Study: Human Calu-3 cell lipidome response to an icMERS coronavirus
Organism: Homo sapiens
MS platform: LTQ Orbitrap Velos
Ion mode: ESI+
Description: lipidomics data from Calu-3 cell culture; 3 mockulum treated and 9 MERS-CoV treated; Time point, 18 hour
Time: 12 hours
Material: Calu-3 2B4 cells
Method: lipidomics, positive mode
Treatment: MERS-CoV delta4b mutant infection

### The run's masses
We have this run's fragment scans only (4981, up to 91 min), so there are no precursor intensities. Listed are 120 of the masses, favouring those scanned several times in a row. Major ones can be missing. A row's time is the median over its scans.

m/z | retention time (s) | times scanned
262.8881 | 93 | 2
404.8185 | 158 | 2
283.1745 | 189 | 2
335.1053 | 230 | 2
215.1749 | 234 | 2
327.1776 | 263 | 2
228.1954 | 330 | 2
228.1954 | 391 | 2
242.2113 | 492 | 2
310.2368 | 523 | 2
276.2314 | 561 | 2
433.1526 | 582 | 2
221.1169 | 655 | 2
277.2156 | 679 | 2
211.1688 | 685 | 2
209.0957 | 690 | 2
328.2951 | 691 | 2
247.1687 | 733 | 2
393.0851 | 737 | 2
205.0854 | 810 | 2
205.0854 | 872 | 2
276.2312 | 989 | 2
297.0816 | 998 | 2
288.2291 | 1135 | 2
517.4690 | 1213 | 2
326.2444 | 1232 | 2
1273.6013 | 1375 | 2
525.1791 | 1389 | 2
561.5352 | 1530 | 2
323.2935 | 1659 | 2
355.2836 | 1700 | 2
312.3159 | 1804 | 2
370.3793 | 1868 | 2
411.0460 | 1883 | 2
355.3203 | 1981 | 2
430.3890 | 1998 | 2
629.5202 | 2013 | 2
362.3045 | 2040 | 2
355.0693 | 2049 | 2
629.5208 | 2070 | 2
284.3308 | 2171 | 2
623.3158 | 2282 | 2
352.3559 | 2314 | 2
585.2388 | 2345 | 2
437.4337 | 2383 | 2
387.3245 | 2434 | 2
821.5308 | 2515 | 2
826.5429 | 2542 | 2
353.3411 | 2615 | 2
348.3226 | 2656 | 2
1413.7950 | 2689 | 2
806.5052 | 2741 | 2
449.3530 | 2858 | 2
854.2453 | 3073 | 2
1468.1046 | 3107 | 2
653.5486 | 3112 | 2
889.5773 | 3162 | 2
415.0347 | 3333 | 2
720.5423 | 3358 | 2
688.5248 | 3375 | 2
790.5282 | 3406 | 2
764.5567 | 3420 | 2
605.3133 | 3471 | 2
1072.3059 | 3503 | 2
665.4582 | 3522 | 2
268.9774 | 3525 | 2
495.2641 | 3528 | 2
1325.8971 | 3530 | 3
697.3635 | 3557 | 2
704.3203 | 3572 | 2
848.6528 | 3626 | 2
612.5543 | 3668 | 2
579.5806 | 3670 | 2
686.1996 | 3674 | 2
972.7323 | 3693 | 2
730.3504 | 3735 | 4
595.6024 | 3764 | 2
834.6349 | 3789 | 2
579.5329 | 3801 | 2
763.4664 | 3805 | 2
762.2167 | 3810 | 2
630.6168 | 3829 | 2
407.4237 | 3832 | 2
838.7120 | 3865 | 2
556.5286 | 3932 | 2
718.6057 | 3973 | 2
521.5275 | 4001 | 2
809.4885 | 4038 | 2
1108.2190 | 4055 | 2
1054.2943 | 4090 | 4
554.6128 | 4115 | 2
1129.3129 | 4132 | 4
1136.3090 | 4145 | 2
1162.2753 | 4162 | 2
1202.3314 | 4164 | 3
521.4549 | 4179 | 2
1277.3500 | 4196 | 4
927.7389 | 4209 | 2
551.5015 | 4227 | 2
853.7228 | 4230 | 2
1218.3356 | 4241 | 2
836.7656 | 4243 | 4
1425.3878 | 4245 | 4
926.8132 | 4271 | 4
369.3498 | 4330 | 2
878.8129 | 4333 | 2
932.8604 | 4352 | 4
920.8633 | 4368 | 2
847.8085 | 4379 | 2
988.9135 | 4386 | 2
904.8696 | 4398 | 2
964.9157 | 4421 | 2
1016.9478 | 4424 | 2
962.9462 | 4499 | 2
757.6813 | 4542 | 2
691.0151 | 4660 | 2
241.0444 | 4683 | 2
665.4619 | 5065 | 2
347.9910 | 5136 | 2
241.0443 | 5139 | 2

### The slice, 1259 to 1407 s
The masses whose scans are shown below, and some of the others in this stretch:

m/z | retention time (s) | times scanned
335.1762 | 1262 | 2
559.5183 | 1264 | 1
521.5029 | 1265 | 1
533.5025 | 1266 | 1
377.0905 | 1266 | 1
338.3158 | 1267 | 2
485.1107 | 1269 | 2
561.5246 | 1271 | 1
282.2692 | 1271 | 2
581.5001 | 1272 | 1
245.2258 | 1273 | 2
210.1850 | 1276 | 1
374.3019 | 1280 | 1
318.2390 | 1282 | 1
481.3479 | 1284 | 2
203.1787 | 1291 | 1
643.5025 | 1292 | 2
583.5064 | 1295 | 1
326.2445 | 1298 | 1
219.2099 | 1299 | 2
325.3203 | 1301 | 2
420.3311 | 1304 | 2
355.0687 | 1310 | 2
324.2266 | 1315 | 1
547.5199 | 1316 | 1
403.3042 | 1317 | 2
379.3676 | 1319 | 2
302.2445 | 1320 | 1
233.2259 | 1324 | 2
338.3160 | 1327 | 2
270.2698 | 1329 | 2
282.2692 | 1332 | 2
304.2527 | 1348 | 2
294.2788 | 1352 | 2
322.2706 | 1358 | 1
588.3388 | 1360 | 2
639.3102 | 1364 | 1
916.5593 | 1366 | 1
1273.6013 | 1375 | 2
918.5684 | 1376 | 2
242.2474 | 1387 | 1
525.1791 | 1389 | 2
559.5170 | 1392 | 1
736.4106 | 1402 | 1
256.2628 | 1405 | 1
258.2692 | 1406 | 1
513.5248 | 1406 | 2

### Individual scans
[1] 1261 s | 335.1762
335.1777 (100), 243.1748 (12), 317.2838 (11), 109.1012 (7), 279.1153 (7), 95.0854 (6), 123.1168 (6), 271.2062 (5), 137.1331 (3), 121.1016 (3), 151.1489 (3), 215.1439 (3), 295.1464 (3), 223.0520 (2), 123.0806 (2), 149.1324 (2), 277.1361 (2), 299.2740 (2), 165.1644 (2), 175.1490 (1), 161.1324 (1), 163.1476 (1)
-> Neutral losses: C4H8 to 279.1153. Small ions: 165.1644 C12H21+, 163.1476 C12H19+, 161.1324 C12H17+, 151.1489 C11H19+, 149.1324 C11H17+, 137.1331 C10H17+, 123.1168 C9H15+, 123.0806 C8H11O+, 121.1016 C9H13+, 109.1012 C8H13+, 95.0854 C7H11+. No formula scored well. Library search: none.

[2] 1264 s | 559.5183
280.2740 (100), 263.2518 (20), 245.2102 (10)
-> Best ion formula, uncertain: C36H67N2O2+. A better scan would help confirm this.

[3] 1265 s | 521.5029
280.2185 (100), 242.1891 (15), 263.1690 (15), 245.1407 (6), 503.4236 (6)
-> Formula candidates: C33H65N2O2+, score 0.47. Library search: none.

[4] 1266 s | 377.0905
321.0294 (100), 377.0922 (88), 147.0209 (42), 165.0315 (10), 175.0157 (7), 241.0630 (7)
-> Reads as metal adduct ion.

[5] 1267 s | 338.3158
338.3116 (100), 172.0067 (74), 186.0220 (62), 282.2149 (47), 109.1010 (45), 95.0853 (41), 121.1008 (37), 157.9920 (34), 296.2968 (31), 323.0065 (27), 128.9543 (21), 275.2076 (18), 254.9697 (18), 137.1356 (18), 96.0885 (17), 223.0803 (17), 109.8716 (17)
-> Small ions: 121.1008 C9H13+, 109.1010 C8H13+, 95.0853 C7H11+. No formula scored well. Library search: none.

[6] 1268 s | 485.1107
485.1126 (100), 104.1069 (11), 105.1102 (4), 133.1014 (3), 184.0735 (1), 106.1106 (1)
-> Small ions: 133.1014 C10H13+, 104.1069 C5H14NO+. Commonly read as 104.1069 (choline), though other structures fit. No formula scored well. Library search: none.

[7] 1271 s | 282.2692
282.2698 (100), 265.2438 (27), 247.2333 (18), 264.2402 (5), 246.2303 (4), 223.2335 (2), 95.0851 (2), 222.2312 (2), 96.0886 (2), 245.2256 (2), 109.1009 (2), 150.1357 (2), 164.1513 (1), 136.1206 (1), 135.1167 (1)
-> Neutral losses: NH3 to 265.2438, H2O + NH3 to 247.2333. No formula scored well. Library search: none.

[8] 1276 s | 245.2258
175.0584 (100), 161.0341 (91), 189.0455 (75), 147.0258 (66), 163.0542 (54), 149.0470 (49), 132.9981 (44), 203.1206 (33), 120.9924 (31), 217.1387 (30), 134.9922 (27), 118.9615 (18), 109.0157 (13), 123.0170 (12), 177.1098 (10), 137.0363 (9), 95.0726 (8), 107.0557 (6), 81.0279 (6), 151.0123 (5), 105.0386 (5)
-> Best ion formula, uncertain: C18H29+. Another ion of the same compound would help confirm this. Some main peaks are unassigned, so the spectrum may be mixed.

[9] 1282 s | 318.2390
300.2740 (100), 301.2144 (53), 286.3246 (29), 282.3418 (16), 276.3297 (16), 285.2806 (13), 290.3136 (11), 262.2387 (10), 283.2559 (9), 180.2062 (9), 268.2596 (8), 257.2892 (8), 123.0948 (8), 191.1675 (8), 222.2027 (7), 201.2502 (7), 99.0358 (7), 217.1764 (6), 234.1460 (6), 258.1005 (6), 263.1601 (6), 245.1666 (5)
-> Best ion formula, uncertain: C18H33NNaO2+. Another ion of the same compound would help confirm this. Some main peaks are unassigned, so the spectrum may be mixed.

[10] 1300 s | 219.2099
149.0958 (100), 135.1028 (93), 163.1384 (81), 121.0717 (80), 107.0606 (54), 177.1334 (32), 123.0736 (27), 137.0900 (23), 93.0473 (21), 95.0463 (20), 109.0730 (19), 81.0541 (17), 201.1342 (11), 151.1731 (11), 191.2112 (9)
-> Ion formula C16H27+; adduct and structure open. A better scan would help confirm this. Some main peaks are unassigned, so the spectrum may be mixed.

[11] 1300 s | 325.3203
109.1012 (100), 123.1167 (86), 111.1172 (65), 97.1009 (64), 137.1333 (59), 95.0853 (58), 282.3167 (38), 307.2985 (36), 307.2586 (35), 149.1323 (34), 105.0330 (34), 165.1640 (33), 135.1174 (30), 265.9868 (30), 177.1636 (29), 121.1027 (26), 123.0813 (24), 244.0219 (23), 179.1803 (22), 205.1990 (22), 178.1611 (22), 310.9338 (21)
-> Best ion formula, uncertain: C20H41N2O+.
Annotated peaks: m/z 95.0853 C7H11+; m/z 97.1009 C7H13+; m/z 109.1012 C8H13+; m/z 111.1172 C8H15+; m/z 123.0813 C8H11O+; m/z 123.1167 C9H15+; m/z 135.1174 C10H15+; m/z 137.1333 C10H17+; m/z 149.1323 C11H17+; m/z 165.1640 C12H21+; m/z 177.1636 C13H21+; m/z 179.1803 C13H23+; m/z 282.3167 C19H40N+ loss of HNCO

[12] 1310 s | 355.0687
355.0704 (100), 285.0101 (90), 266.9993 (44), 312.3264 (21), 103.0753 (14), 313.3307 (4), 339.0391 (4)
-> Reads as siloxane background ion.

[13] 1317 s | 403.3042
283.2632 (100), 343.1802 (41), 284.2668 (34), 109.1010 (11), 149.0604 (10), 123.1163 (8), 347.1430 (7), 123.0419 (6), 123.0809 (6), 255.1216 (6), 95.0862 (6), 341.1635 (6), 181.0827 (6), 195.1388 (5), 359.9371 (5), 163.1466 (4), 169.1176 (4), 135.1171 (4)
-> Best ion formula, uncertain: C22H43O6+. A better scan would help confirm this.
Annotated peaks: m/z 95.0862 C7H11+; m/z 109.1010 C8H13+; m/z 123.0809 C8H11O+; m/z 123.1163 C9H15+; m/z 135.1171 C10H15+; m/z 149.0604 C9H9O2+; m/z 195.1388 C12H19O2+; m/z 283.2632 C18H35O2+
Candidates for C22H42O6 [M+H]+, with the chance of each: Span 40, CCCCCCCCCCCCCCCC(=O)OCC(O)C1OCC(O)C1O (0.12); 2-[2-(2-hexadecanoyloxyethoxy)ethoxy]acetic acid, CCCCCCCCCCCCCCCC(=O)OCCOCCOCC(=O)O (0.03); something else (0.85)

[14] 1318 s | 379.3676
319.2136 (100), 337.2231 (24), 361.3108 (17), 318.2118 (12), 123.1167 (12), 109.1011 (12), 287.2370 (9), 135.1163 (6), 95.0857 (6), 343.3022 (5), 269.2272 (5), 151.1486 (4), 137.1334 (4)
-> Small ions: 135.1163 C10H15+, 123.1167 C9H15+, 109.1011 C8H13+, 95.0857 C7H11+. No formula scored well. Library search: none.

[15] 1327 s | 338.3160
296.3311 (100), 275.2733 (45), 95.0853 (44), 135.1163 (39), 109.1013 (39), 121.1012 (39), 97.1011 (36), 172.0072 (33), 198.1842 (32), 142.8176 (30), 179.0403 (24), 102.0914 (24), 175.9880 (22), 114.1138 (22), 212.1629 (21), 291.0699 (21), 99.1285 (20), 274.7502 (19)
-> Small ions: 135.1163 C10H15+, 121.1012 C9H13+, 109.1013 C8H13+, 102.0914 C5H12NO+, 97.1011 C7H13+, 95.0853 C7H11+. No formula scored well. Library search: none.

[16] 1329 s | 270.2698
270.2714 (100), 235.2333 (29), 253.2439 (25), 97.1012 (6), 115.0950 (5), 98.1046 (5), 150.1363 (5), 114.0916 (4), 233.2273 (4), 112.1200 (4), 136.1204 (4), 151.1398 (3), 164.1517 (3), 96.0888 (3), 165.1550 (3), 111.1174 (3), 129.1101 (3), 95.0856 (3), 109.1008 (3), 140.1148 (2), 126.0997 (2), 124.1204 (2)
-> Neutral losses: NH3 to 253.2439, H2O + NH3 to 235.2333. No formula scored well. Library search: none.

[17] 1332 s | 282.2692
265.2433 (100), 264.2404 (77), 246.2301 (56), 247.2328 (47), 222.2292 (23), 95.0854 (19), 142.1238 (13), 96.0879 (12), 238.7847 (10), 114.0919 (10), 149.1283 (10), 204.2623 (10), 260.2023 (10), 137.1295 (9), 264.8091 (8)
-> Neutral losses: NH3 to 265.2433, H2O + NH3 to 247.2328. No formula scored well. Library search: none.

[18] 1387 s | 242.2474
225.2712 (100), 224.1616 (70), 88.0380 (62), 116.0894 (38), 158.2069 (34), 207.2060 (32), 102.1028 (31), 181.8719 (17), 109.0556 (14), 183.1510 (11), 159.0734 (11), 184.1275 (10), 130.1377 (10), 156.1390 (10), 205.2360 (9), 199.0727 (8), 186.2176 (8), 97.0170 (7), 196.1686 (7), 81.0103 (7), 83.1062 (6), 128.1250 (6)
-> Small ions: 156.1390 C9H18NO+. No formula scored well. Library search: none.

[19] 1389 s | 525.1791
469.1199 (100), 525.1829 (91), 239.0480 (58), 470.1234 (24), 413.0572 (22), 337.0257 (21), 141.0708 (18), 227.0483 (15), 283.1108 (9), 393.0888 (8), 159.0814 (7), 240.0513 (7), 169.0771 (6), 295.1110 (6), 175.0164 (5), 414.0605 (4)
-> Likely formula C25H34O8P2 ([M+H]+, ion C25H35O8P2+).
Annotated peaks: m/z 141.0708 C11H9+; m/z 159.0814 C11H11O+; m/z 175.0164 C6H8O4P+; m/z 239.0480 C11H12O4P+; m/z 283.1108 C14H20O4P+; m/z 295.1110 C22H15O+; m/z 393.0888 C22H18O5P+; m/z 413.0572 C17H19O8P2+; m/z 469.1199 C21H27O8P2+ loss of C4H8; m/z 525.1829 C25H35O8P2+ (precursor)
Candidates for C25H34O8P2 [M+H]+, with the chance of each: CC(C)(C)c1ccc(OP2(=O)OCC3(CO2)COP(=O)(Oc2ccc(C(C)(C)C)cc2)OC3)cc1 (in silico) (0.12); CC(C)(C)c1ccccc1OP1(=O)OCC2(CO1)COP(=O)(Oc1ccccc1C(C)(C)C)OC2 (in silico) (0.05); something else (0.83)

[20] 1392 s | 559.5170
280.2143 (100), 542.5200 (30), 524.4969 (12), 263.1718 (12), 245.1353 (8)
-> Ion formula C36H67N2O2+; adduct and structure open. A better scan would help confirm this.
Annotated peaks: m/z 280.2143 C16H28N2O2+•

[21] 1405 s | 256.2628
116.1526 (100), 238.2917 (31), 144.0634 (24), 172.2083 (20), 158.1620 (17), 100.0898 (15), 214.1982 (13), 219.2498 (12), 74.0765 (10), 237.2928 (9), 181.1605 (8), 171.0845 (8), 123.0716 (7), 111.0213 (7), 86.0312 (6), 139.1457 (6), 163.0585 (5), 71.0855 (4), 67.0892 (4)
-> Best ion formula, uncertain: C16H34NO+. A better scan would help confirm this. Some main peaks are unassigned, so the spectrum may be mixed.

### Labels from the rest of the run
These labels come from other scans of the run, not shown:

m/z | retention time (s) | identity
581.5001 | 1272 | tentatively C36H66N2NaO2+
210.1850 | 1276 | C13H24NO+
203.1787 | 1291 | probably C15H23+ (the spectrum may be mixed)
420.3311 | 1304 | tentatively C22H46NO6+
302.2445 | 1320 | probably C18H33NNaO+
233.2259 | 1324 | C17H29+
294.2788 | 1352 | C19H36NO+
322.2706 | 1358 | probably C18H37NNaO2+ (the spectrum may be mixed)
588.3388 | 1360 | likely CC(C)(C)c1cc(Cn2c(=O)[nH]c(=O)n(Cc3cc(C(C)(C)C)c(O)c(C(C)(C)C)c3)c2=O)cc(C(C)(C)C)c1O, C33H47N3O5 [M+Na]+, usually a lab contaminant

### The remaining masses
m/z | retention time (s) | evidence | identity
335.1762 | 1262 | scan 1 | unknown
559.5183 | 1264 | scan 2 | tentatively C36H67N2O2+
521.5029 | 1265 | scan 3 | unknown
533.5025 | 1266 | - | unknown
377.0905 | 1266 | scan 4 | probably a metal adduct ion
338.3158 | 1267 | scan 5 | unknown
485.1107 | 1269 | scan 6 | unknown
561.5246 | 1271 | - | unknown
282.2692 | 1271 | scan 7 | unknown
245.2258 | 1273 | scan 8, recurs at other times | tentatively C18H29+ (the spectrum may be mixed) (perhaps background, or a peak's tail)
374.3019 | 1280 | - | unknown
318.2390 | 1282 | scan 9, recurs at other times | tentatively C18H33NNaO2+ (the spectrum may be mixed) (perhaps background, or a peak's tail)
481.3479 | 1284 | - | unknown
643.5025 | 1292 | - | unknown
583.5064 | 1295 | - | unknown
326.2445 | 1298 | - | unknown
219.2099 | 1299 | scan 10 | probably C16H27+ (the spectrum may be mixed)
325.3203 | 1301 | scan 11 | tentatively C20H41N2O+
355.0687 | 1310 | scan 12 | probably a siloxane background ion
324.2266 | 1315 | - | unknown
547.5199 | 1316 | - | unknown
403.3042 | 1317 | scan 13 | tentatively C22H43O6+
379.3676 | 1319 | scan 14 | unknown
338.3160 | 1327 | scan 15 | unknown
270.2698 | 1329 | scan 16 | unknown
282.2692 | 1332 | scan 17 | unknown
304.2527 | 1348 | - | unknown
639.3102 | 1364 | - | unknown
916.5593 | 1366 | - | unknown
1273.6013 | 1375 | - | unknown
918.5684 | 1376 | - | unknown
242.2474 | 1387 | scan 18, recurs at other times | unknown (perhaps background, or a peak's tail)
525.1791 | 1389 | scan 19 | probably C25H34O8P2 [M+H]+
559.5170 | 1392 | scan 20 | probably C36H67N2O2+
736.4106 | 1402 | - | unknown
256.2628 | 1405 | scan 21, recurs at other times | tentatively C16H34NO+ (the spectrum may be mixed) (perhaps background, or a peak's tail)
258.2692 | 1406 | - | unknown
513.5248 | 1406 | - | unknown